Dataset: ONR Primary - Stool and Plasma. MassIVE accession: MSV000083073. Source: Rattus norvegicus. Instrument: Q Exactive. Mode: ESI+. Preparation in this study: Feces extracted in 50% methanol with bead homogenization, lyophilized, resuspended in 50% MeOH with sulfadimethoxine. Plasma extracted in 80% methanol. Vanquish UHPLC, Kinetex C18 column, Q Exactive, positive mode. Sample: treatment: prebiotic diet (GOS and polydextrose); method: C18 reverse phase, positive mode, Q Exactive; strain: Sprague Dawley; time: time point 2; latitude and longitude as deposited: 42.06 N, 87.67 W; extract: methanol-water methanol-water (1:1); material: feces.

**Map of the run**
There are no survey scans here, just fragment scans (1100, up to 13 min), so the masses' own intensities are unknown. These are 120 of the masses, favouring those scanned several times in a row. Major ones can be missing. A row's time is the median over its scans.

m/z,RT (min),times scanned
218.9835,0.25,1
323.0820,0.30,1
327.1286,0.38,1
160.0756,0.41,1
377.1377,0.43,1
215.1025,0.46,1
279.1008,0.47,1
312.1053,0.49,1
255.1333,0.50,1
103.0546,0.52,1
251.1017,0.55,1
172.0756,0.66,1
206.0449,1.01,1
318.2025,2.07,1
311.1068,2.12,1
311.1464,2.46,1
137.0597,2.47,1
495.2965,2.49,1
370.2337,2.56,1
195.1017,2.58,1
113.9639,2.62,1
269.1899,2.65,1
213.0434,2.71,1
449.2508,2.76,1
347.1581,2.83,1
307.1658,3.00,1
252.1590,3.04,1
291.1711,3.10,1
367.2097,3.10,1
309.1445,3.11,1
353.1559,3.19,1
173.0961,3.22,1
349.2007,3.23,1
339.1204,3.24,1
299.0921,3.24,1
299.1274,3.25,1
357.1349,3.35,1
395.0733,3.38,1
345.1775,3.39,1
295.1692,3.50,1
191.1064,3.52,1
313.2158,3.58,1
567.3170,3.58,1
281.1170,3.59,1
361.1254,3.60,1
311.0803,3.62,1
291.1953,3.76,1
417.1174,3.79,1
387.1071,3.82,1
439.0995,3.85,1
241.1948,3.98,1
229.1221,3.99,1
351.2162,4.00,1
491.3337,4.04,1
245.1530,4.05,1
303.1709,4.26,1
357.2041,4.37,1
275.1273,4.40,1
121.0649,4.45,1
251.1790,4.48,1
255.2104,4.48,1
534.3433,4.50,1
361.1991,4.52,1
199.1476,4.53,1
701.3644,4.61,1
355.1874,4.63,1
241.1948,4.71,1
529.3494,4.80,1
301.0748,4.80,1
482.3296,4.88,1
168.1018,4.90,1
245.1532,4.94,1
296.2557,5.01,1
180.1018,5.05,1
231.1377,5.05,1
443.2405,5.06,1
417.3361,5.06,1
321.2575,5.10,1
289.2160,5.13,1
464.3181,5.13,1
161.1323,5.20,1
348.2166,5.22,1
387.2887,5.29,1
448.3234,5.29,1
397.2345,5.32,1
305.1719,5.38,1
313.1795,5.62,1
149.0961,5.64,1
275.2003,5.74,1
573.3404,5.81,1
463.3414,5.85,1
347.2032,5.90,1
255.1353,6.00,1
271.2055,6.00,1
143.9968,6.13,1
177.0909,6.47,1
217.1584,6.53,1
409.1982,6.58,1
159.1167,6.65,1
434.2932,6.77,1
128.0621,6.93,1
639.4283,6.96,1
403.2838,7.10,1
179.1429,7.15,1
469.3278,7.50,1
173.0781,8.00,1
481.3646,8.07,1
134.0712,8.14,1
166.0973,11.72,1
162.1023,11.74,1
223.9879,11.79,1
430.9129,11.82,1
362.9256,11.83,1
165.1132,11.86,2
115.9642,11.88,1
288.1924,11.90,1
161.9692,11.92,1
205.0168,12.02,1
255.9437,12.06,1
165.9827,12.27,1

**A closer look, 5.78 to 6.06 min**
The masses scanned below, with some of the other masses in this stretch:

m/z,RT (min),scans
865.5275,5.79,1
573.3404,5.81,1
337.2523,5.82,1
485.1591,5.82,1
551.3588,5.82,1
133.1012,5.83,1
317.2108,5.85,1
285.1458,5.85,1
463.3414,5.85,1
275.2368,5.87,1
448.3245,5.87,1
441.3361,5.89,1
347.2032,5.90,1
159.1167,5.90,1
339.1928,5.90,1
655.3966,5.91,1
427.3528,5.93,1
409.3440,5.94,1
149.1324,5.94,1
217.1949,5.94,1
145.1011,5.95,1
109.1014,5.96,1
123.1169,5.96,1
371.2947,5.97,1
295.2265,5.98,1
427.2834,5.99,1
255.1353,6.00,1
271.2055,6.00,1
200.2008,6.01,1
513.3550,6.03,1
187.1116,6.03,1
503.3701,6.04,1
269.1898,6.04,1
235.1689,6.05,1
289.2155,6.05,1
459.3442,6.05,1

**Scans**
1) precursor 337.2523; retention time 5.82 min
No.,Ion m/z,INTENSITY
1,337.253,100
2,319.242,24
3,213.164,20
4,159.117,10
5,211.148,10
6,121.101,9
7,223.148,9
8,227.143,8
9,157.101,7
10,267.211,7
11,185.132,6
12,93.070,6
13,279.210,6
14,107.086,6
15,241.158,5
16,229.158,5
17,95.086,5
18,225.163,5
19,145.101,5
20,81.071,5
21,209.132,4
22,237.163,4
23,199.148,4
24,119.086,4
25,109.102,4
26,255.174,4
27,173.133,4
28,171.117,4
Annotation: The ion is C24H33O+. Estimated probability 0.99.
Peak formulas, by exact mass: m/z 81.071 C6H9+ | m/z 93.070 C7H9+ | m/z 95.086 C7H11+ | m/z 107.086 C8H11+ | m/z 109.102 C8H13+ | m/z 119.086 C9H11+ | m/z 121.101 C9H13+ | m/z 145.101 C11H13+ | m/z 157.101 C12H13+ | m/z 159.117 C12H15+ | m/z 171.117 C13H15+ | m/z 173.133 C13H17+ | m/z 185.132 C14H17+ | m/z 199.148 C15H19+ | m/z 209.132 C16H17+ | m/z 211.148 C16H19+ | m/z 213.164 C16H21+ | m/z 223.148 C17H19+ | m/z 225.163 C17H21+ | m/z 227.143 C16H19O+ | m/z 229.158 C16H21O+ | m/z 237.163 C18H21+ | m/z 241.158 C17H21O+ (C7H12 lost) | m/z 255.174 C18H23O+ (C6H10 lost) | m/z 267.211 C20H27+ (C4H6O lost) | m/z 279.210 C21H27+ (C3H6O lost) | m/z 319.242 C24H31+ (H2O lost) | m/z 337.253 C24H33O+ precursor

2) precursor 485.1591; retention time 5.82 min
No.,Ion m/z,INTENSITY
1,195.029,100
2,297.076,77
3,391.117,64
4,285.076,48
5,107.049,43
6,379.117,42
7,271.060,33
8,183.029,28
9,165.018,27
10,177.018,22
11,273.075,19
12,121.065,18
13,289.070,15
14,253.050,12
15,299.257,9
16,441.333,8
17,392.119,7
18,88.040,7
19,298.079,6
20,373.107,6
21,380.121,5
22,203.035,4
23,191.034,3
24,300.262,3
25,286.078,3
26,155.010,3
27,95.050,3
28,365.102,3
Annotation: C29H25O7+; most likely C29H24O7 as [M+H]+. No structure assigned. Estimated probability 0.99. Class: Diarylheptanoids.
Peak formulas, by exact mass: m/z 107.049 C7H7O+ | m/z 121.065 C8H9O+ | m/z 165.018 C8H5O4+ | m/z 177.018 C9H5O4+ | m/z 183.029 C8H7O5+ | m/z 195.029 C9H7O5+ | m/z 253.050 C15H9O4+ | m/z 271.060 C15H11O5+ | m/z 273.075 C15H13O5+ | m/z 285.076 C16H13O5+ | m/z 289.070 C15H13O6+ | m/z 297.076 C17H13O5+ | m/z 373.107 C23H17O5+ | m/z 379.117 C22H19O6+ | m/z 391.117 C23H19O6+ (C6H6O lost)

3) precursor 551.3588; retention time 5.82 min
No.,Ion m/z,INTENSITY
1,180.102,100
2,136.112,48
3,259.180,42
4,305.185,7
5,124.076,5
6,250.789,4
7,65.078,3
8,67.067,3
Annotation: Small ions: 136.112 C9H14N+, 124.076 C7H10NO+. Ranked ion formulas (unconfirmed): C32H47N4O4+ 0.21.

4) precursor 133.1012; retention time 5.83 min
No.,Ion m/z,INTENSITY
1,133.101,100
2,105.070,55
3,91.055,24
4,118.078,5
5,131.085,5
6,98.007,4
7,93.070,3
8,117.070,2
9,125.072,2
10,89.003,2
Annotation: The ion is C10H13+. Estimated probability 1.00.
Peak formulas, by exact mass: m/z 91.055 C7H7+ (C3H6 lost) | m/z 93.070 C7H9+ (C3H4 lost) | m/z 105.070 C8H9+ (C2H4 lost) | m/z 133.101 C10H13+ precursor

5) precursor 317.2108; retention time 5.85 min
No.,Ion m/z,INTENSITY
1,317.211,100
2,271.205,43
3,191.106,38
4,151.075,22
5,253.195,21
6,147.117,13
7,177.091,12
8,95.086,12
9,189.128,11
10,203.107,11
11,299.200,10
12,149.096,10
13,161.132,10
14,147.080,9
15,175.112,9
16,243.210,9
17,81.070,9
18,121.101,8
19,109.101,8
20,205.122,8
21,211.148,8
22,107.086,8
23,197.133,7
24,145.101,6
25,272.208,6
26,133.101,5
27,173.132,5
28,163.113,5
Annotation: C20H29O3+; most likely C20H28O3 as [M+H]+. No structure assigned. Estimated probability 0.86. Class: Prenol lipids.
Structure candidates for C20H28O3 [M+H]+, most likely first: C=CC1(C)CCC2=C(CCC3C(C)(C(=O)O)CCCC23C)C1=O, p=0.05 | 7-oxo-13-epi-pimara-8,15-dien-18-oic acid, C=CC1(C)CCC2=C(C1)C(=O)CC1C(C)(C(=O)O)CCCC21C, p=0.05 | C=C1C(=O)C23CCC4C(C)(C(=O)O)CCCC4(C)C2CCC1C3, p=0.04 | CC(C)C1=CCC2C(=CCC3C(C)(C(=O)O)CCCC23C)C1=O, p=0.03 | none of these, p=0.83
Peak formulas, by exact mass: m/z 81.070 C6H9+ | m/z 95.086 C7H11+ | m/z 107.086 C8H11+ | m/z 109.101 C8H13+ | m/z 121.101 C9H13+ | m/z 133.101 C10H13+ | m/z 145.101 C11H13+ | m/z 147.080 C10H11O+ | m/z 147.117 C11H15+ | m/z 149.096 C10H13O+ | m/z 151.075 C9H11O2+ | m/z 161.132 C12H17+ | m/z 163.113 C11H15O+ | m/z 173.132 C13H17+ | m/z 175.112 C12H15O+ | m/z 177.091 C11H13O2+ | m/z 189.128 C13H17O+ | m/z 191.106 C12H15O2+ | m/z 197.133 C15H17+ | m/z 203.107 C13H15O2+ | m/z 205.122 C13H17O2+ | m/z 211.148 C16H19+ | m/z 243.210 C18H27+ (C2H2O3 lost) | m/z 253.195 C19H25+ (CH2O2 + H2O lost) | m/z 271.205 C19H27O+ (CH2O2 lost) | m/z 299.200 C20H27O2+ (H2O lost) | m/z 317.211 C20H29O3+ precursor

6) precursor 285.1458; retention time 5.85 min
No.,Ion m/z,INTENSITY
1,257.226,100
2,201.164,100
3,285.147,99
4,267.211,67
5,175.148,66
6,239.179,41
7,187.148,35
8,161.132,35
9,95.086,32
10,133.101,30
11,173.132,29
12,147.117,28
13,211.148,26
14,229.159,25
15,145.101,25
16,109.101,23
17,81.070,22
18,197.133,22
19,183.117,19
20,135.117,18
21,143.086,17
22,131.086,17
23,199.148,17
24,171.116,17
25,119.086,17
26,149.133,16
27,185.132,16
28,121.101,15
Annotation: Best ion formula, uncertain: C16H22NaO3+. Estimated probability 0.50.
Peak formulas, by exact mass: m/z 81.070 C6H9+ | m/z 95.086 C7H11+ | m/z 109.101 C8H13+ | m/z 119.086 C9H11+ | m/z 121.101 C9H13+ | m/z 131.086 C10H11+ | m/z 133.101 C10H13+ | m/z 135.117 C10H15+ | m/z 143.086 C11H11+ | m/z 145.101 C11H13+ | m/z 147.117 C11H15+ | m/z 149.133 C11H17+ | m/z 161.132 C12H17+ | m/z 171.116 C13H15+ | m/z 173.132 C13H17+ | m/z 175.148 C13H19+ | m/z 183.117 C14H15+ | m/z 185.132 C14H17+ | m/z 187.148 C14H19+ (C2H3NaO3 lost) | m/z 197.133 C15H17+ | m/z 199.148 C15H19+ (CH3NaO3 lost) | m/z 201.164 C15H21+ (CHNaO3 lost) | m/z 211.148 C16H19+ | m/z 285.147 C16H22NaO3+ precursor

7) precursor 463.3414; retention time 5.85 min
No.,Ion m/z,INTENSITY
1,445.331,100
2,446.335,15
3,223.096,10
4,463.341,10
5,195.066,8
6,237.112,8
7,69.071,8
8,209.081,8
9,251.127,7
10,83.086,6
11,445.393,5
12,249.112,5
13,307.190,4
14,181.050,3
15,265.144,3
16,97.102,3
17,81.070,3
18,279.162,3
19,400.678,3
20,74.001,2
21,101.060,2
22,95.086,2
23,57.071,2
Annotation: Best ion formula, uncertain: C28H47O5+. Estimated probability 0.66.
Peak formulas, by exact mass: m/z 69.071 C5H9+ | m/z 83.086 C6H11+ | m/z 195.066 C10H11O4+ | m/z 209.081 C11H13O4+ | m/z 223.096 C12H15O4+ | m/z 237.112 C13H17O4+ | m/z 249.112 C14H17O4+ | m/z 251.127 C14H19O4+ | m/z 445.331 C28H45O4+ (H2O lost) | m/z 463.341 C28H47O5+ precursor

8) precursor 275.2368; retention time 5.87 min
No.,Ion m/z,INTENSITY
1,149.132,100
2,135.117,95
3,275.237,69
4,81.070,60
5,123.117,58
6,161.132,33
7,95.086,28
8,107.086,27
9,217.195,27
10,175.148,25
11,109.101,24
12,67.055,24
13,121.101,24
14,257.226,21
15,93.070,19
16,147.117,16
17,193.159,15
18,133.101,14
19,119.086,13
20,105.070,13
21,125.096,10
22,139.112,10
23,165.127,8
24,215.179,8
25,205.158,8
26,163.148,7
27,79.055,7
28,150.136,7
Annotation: The ion is C19H31O+. Estimated probability 1.00.
Peak formulas, by exact mass: m/z 67.055 C5H7+ | m/z 79.055 C6H7+ | m/z 81.070 C6H9+ | m/z 93.070 C7H9+ | m/z 95.086 C7H11+ | m/z 105.070 C8H9+ | m/z 107.086 C8H11+ | m/z 109.101 C8H13+ | m/z 119.086 C9H11+ | m/z 121.101 C9H13+ | m/z 123.117 C9H15+ | m/z 125.096 C8H13O+ | m/z 133.101 C10H13+ | m/z 135.117 C10H15+ | m/z 139.112 C9H15O+ | m/z 147.117 C11H15+ | m/z 149.132 C11H17+ | m/z 161.132 C12H17+ | m/z 163.148 C12H19+ | m/z 165.127 C11H17O+ | m/z 175.148 C13H19+ | m/z 193.159 C13H21O+ (C6H10 lost) | m/z 205.158 C14H21O+ (C5H10 lost) | m/z 215.179 C16H23+ (C3H8O lost) | m/z 217.195 C16H25+ (C3H6O lost) | m/z 257.226 C19H29+ (H2O lost) | m/z 275.237 C19H31O+ precursor

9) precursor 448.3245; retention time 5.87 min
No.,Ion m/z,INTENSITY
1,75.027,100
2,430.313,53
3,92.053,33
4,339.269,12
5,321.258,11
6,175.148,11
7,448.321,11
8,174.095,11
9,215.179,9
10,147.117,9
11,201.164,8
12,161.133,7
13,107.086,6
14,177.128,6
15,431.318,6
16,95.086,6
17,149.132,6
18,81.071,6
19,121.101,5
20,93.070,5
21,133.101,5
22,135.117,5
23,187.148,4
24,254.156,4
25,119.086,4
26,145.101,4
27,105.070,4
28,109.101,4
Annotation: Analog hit: Met-CDCA | CSCCC(NC(=O)CCC(C)C1CCC2C3C(O)CC4CC(O)CCC4(C)C3CCC12C)C(=O)O | [M+H-H2O]+ | delta -58.0055 | -C2H2O2. Ion formula C27H46NO2S+. The scaffold is a hypothesis.
Peak formulas, by exact mass: m/z 75.027 C3H7S+ | m/z 81.071 C6H9+ | m/z 92.053 C3H10NS+ | m/z 93.070 C7H9+ | m/z 95.086 C7H11+ | m/z 107.086 C8H11+ | m/z 109.101 C8H13+ | m/z 119.086 C9H11+ | m/z 121.101 C9H13+ | m/z 133.101 C10H13+ | m/z 135.117 C10H15+ | m/z 145.101 C11H13+ | m/z 147.117 C11H15+ | m/z 149.132 C11H17+ | m/z 161.133 C12H17+ | m/z 174.095 C8H16NOS+ | m/z 175.148 C13H19+ | m/z 177.128 C12H17O+ | m/z 201.164 C15H21+ | m/z 215.179 C16H23+ | m/z 254.156 C14H24NOS+ | m/z 321.258 C24H33+ | m/z 339.269 C24H35O+ | m/z 430.313 C27H44NOS+ (H2O lost) | m/z 448.321 C27H46NO2S+ precursor

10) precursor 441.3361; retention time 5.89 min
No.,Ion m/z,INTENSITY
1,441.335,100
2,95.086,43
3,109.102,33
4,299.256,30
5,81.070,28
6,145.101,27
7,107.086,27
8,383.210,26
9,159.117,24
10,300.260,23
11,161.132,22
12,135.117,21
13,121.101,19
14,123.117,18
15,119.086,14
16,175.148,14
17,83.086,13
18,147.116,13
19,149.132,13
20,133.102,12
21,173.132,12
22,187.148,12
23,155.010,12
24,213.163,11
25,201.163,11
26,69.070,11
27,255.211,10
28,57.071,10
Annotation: The ion is C29H45O3+. Estimated probability 0.96.
Peak formulas, by exact mass: m/z 57.071 C4H9+ | m/z 69.070 C5H9+ | m/z 81.070 C6H9+ | m/z 83.086 C6H11+ | m/z 95.086 C7H11+ | m/z 107.086 C8H11+ | m/z 109.102 C8H13+ | m/z 119.086 C9H11+ | m/z 121.101 C9H13+ | m/z 123.117 C9H15+ | m/z 133.102 C10H13+ | m/z 135.117 C10H15+ | m/z 145.101 C11H13+ | m/z 147.116 C11H15+ | m/z 149.132 C11H17+ | m/z 159.117 C12H15+ | m/z 161.132 C12H17+ | m/z 173.132 C13H17+ | m/z 175.148 C13H19+ | m/z 187.148 C14H19+ | m/z 213.163 C16H21+ | m/z 255.211 C19H27+ | m/z 441.335 C29H45O3+ precursor

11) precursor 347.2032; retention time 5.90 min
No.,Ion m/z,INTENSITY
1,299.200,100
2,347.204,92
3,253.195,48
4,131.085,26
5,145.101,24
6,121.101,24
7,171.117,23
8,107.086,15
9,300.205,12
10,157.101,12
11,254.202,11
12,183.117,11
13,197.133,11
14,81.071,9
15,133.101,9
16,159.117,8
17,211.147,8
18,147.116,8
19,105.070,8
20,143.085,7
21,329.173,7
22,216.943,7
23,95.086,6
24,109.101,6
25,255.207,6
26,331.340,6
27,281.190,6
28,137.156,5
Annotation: Losses from the precursor: CH4S to 299.200. Ranked ion formulas (unconfirmed): C21H31O2S+ 0.64. Under C21H31O2S+: peaks explained: 299.200 C20H27O2+, 281.190 C20H25O+, 253.195 C19H25+, 197.133 C15H17+, 183.117 C14H15+, 171.117 C13H15+, 159.117 C12H15+, 157.101 C12H13+, 147.116 C11H15+, 145.101 C11H13+, 143.085 C11H11+, 133.101 C10H13+, 131.085 C10H11+, 121.101 C9H13+, 109.101 C8H13+, 107.086 C8H11+, 105.070 C8H9+, 95.086 C7H11+, 81.071 C6H9+.

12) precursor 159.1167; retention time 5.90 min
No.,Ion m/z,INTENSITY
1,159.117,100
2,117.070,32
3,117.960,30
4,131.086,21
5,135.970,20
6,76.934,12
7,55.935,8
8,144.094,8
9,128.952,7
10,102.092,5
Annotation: Best ion formula, uncertain: C12H15+.

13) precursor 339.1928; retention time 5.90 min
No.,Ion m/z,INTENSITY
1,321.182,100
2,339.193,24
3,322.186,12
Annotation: Elutes with scan 5, and together they fit one molecule, C20H28O3, as [M+H]+ there and [M+Na]+ here. That would make the ion C20H28NaO3+.
Peak formulas, by exact mass: m/z 321.182 C20H26NaO2+ (H2O lost) | m/z 339.193 C20H28NaO3+ precursor

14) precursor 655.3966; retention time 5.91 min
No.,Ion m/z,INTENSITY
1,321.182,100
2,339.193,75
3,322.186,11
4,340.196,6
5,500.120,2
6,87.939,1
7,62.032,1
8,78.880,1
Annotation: Elutes with scan 5, and together they fit one molecule, C20H28O3, as [M+H]+ there and [2M+Na]+ here. So this ion is probably C40H56NaO6+.
Peak formulas, by exact mass: m/z 321.182 C20H26NaO2+ | m/z 339.193 C20H28NaO3+

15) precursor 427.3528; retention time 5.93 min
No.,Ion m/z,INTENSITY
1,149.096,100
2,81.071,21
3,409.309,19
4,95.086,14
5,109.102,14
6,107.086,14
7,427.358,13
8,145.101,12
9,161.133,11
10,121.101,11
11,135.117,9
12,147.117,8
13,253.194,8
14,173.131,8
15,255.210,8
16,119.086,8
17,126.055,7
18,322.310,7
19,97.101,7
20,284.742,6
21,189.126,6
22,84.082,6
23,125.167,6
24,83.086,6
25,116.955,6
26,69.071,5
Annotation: Best ion formula, uncertain: C24H47N2O4+. This ion alone may not settle the call. Estimated probability 0.71.
Peak formulas, by exact mass: m/z 69.071 C5H9+ | m/z 81.071 C6H9+ | m/z 83.086 C6H11+ | m/z 84.082 C5H10N+ | m/z 95.086 C7H11+ | m/z 97.101 C7H13+ | m/z 107.086 C8H11+ | m/z 109.102 C8H13+ | m/z 119.086 C9H11+ | m/z 121.101 C9H13+ | m/z 126.055 C6H8NO2+ | m/z 135.117 C10H15+ | m/z 145.101 C11H13+ | m/z 147.117 C11H15+ | m/z 149.096 C10H13O+ | m/z 161.133 C12H17+ | m/z 322.310 C21H40NO+

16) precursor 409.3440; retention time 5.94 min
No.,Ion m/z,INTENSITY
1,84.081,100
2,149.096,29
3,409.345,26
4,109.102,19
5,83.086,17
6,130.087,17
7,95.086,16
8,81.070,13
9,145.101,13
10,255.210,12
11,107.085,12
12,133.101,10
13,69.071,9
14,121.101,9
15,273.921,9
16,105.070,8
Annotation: Tentatively the lipid FA 18:2 amide of lysine (C24H44N2O3, [M+H]+). Estimated probability 0.56.
Peak formulas, by exact mass: m/z 69.071 C5H9+ | m/z 81.070 C6H9+ | m/z 83.086 C6H11+ | m/z 84.081 C5H10N+ | m/z 95.086 C7H11+ | m/z 105.070 C8H9+ | m/z 107.085 C8H11+ | m/z 109.102 C8H13+ | m/z 121.101 C9H13+ | m/z 130.087 C6H12NO2+ | m/z 133.101 C10H13+ | m/z 145.101 C11H13+ | m/z 149.096 C10H13O+ | m/z 409.345 C24H45N2O3+ precursor

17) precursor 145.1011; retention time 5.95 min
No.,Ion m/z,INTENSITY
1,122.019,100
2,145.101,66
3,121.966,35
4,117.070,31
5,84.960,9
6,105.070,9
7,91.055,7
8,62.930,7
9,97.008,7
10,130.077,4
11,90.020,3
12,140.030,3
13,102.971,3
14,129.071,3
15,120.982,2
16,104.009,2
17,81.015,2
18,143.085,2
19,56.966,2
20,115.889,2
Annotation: Best ion formula, uncertain: C11H13+. Possibly formed in the source. Much of the strong signal is not assigned to this ion.

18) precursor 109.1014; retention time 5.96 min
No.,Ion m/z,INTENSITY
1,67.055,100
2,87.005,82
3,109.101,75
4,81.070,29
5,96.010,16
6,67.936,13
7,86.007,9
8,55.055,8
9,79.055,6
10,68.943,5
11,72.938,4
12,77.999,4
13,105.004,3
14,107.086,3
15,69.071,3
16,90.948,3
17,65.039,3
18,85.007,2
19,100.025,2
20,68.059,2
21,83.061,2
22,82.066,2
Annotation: The ion is C8H13+. A better scan would help confirm this. Estimated probability 0.98.
Peak formulas, by exact mass: m/z 55.055 C4H7+ (C4H6 lost) | m/z 67.055 C5H7+ (C3H6 lost) | m/z 79.055 C6H7+ (C2H6 lost) | m/z 81.070 C6H9+ (C2H4 lost) | m/z 109.101 C8H13+ precursor

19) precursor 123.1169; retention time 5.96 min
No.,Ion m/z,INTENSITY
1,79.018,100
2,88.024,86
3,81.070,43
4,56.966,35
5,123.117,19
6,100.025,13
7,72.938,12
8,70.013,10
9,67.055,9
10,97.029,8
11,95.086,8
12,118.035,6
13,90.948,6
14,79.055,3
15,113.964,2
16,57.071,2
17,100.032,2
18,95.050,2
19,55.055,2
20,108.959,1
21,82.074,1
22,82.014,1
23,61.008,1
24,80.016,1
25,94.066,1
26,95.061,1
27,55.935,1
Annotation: The ion is C9H15+. Much of the strong signal is not assigned to this ion.

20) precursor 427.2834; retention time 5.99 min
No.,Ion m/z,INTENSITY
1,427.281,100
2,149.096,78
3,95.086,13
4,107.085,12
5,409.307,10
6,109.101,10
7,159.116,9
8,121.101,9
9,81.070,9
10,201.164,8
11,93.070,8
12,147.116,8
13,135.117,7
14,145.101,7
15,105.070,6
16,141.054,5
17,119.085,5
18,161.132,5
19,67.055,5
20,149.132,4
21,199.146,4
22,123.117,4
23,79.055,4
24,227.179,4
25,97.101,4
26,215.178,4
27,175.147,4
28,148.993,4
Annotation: Ranked ion formulas (unconfirmed): C27H39O4+ 0.69. Under C27H39O4+: fragment formulas: 227.179 C17H23+, 201.164 C15H21+, 159.116 C12H15+, 149.132 C11H17+, 149.096 C10H13O+, 147.116 C11H15+, 145.101 C11H13+, 141.054 C7H9O3+, 135.117 C10H15+, 123.117 C9H15+, 121.101 C9H13+, 119.085 C9H11+, 109.101 C8H13+, 107.085 C8H11+, 105.070 C8H9+, 97.101 C7H13+, 95.086 C7H11+, 93.070 C7H9+, 81.070 C6H9+, 79.055 C6H7+, 67.055 C5H7+.

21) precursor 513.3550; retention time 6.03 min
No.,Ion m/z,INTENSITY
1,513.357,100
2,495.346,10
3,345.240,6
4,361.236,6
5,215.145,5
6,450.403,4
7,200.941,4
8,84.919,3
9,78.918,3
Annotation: Best ion formula, uncertain: C30H50NaO5+. Estimated probability 0.84.
Peak formulas, by exact mass: m/z 345.240 C20H34NaO3+ | m/z 495.346 C30H48NaO4+ (H2O lost) | m/z 513.357 C30H50NaO5+ precursor

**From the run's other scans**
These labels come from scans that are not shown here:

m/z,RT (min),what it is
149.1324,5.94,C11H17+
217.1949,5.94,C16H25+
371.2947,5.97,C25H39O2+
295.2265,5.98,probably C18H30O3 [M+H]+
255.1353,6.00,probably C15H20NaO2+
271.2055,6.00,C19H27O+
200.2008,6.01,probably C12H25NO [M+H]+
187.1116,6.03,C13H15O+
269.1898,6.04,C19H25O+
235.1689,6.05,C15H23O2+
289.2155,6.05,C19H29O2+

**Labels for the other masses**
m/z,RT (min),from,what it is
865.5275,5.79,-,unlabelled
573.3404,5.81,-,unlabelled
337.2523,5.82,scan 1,C24H33O+
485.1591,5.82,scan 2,probably C29H24O7 [M+H]+
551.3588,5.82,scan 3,unlabelled
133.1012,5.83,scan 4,C10H13+
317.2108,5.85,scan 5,probably C20H28O3 [M+H]+
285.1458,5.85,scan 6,tentatively C16H22NaO3+
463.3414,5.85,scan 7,tentatively C28H47O5+
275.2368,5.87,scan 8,C19H31O+
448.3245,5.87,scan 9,C27H46NO2S+
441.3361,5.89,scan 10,C29H45O3+
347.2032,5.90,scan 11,unlabelled
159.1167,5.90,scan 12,tentatively C12H15+
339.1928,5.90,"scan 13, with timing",probably [M+Na]+ of the molecule that gives 317.2108 (C20H28O3)
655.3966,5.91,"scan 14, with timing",probably [2M+Na]+ of the molecule that gives 317.2108 (C20H28O3)
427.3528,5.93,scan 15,tentatively C24H47N2O4+
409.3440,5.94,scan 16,"tentatively FA 18:2 amide of lysine, C24H44N2O3 [M+H]+"
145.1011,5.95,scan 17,tentatively C11H13+ (the spectrum may be mixed)
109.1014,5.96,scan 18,probably C8H13+
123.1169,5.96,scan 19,probably C9H15+ (the spectrum may be mixed)
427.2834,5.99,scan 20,unlabelled
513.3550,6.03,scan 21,tentatively C30H50NaO5+
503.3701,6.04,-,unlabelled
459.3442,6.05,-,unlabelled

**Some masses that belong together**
- At 5.85 min, 3 masses probably come from one molecule, C20H28O3: 317.2108 [M+H]+, 339.1928 [M+Na]+ and 655.3966 [2M+Na]+.